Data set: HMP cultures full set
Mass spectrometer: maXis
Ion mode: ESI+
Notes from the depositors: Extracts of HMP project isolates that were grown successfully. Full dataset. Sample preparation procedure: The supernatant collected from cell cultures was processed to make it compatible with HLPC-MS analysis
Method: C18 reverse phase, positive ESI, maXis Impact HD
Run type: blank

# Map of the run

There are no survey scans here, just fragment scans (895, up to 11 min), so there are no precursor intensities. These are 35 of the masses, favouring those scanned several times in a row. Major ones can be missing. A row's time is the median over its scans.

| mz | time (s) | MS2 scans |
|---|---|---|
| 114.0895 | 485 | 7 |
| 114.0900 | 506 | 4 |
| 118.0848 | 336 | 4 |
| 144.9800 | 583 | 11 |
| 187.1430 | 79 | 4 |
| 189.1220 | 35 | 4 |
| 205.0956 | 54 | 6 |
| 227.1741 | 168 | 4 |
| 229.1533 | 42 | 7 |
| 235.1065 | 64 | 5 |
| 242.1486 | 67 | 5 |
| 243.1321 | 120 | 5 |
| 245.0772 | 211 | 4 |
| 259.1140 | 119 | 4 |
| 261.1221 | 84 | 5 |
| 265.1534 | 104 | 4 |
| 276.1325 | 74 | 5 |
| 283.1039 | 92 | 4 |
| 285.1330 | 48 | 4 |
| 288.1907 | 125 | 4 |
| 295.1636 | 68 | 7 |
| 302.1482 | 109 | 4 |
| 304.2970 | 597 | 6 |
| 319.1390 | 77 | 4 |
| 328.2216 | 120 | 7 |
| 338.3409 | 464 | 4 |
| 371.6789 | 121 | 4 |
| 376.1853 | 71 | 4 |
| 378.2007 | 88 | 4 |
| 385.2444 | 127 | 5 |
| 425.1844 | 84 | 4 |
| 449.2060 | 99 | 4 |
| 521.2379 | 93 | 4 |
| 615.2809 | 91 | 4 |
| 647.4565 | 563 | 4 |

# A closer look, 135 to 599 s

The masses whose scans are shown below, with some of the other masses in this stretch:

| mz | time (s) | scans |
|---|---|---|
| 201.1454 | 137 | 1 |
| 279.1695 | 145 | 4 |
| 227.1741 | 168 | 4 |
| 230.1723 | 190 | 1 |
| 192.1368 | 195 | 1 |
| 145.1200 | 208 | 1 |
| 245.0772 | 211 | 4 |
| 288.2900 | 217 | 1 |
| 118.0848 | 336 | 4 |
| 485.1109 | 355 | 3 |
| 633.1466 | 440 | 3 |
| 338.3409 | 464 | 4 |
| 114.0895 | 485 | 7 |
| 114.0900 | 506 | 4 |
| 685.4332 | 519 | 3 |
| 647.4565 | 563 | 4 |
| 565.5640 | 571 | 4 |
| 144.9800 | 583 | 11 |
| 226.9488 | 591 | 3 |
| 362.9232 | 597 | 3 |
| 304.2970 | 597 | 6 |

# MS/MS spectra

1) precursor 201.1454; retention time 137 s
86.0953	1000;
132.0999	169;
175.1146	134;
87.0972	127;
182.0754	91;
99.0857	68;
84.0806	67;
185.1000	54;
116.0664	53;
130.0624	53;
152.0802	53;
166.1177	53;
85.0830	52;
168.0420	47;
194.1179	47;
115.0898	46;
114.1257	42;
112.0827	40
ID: Not annotated.

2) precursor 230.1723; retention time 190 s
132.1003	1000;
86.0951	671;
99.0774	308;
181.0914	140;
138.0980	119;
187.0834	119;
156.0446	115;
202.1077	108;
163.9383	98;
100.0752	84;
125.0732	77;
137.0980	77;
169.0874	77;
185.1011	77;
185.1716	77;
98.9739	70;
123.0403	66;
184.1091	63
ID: Small ions: 86.0951 C5H12N+. Possible markers: 86.0951 (leucine or isoleucine immonium).

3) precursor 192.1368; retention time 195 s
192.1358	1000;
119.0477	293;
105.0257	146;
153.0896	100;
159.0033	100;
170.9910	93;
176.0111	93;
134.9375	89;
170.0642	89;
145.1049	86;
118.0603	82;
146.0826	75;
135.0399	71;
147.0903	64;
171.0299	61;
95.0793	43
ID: Tentative composition C12H18NO+. A better scan would help confirm this.

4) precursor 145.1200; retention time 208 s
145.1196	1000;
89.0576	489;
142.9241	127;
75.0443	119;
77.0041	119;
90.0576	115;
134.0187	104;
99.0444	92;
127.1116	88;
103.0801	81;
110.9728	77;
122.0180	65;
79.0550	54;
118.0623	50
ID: Neutral losses: C4H8 to 89.0576. Small ions: 89.0576 C4H9O2+. Possible markers: 89.0576 (polyethylene glycol unit).

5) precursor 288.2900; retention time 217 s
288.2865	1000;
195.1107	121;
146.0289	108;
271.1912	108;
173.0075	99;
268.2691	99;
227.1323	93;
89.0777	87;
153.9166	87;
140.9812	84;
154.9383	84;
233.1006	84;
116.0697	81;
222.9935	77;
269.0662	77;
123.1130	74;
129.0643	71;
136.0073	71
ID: Tentative composition C17H38NO2+.

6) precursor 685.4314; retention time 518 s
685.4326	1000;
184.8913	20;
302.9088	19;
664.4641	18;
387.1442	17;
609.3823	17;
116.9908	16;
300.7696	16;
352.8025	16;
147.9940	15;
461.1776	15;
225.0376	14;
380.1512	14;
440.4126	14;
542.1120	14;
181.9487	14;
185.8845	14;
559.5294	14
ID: Tentative composition C42H63NaO4P+. This ion alone may not settle the call.

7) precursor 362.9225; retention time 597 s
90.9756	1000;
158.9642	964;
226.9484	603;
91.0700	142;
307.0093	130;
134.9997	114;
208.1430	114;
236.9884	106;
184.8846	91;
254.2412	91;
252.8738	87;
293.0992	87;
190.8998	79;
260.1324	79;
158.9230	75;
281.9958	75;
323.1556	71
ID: Reads as inorganic or metal-containing ion. Confidence 0.80.

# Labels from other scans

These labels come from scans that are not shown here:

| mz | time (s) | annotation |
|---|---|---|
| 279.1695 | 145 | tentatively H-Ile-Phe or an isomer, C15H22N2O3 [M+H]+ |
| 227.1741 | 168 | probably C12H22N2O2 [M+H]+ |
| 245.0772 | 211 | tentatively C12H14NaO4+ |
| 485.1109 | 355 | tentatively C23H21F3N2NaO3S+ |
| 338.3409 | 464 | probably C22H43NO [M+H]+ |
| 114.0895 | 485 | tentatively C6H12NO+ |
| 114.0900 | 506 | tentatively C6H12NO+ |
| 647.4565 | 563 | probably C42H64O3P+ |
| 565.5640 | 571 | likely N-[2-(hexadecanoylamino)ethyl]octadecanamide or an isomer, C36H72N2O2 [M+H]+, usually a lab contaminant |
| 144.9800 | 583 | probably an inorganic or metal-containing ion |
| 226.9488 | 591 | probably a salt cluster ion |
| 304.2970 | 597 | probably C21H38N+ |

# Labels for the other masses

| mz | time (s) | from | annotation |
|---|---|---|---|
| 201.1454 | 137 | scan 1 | unassigned |
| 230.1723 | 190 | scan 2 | unassigned |
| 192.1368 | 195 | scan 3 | tentatively C12H18NO+ |
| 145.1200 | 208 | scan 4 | unassigned |
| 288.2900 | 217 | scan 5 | tentatively C17H38NO2+ |
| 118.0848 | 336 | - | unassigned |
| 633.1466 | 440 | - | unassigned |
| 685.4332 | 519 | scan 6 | tentatively C42H63NaO4P+ |
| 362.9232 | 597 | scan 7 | probably an inorganic or metal-containing ion |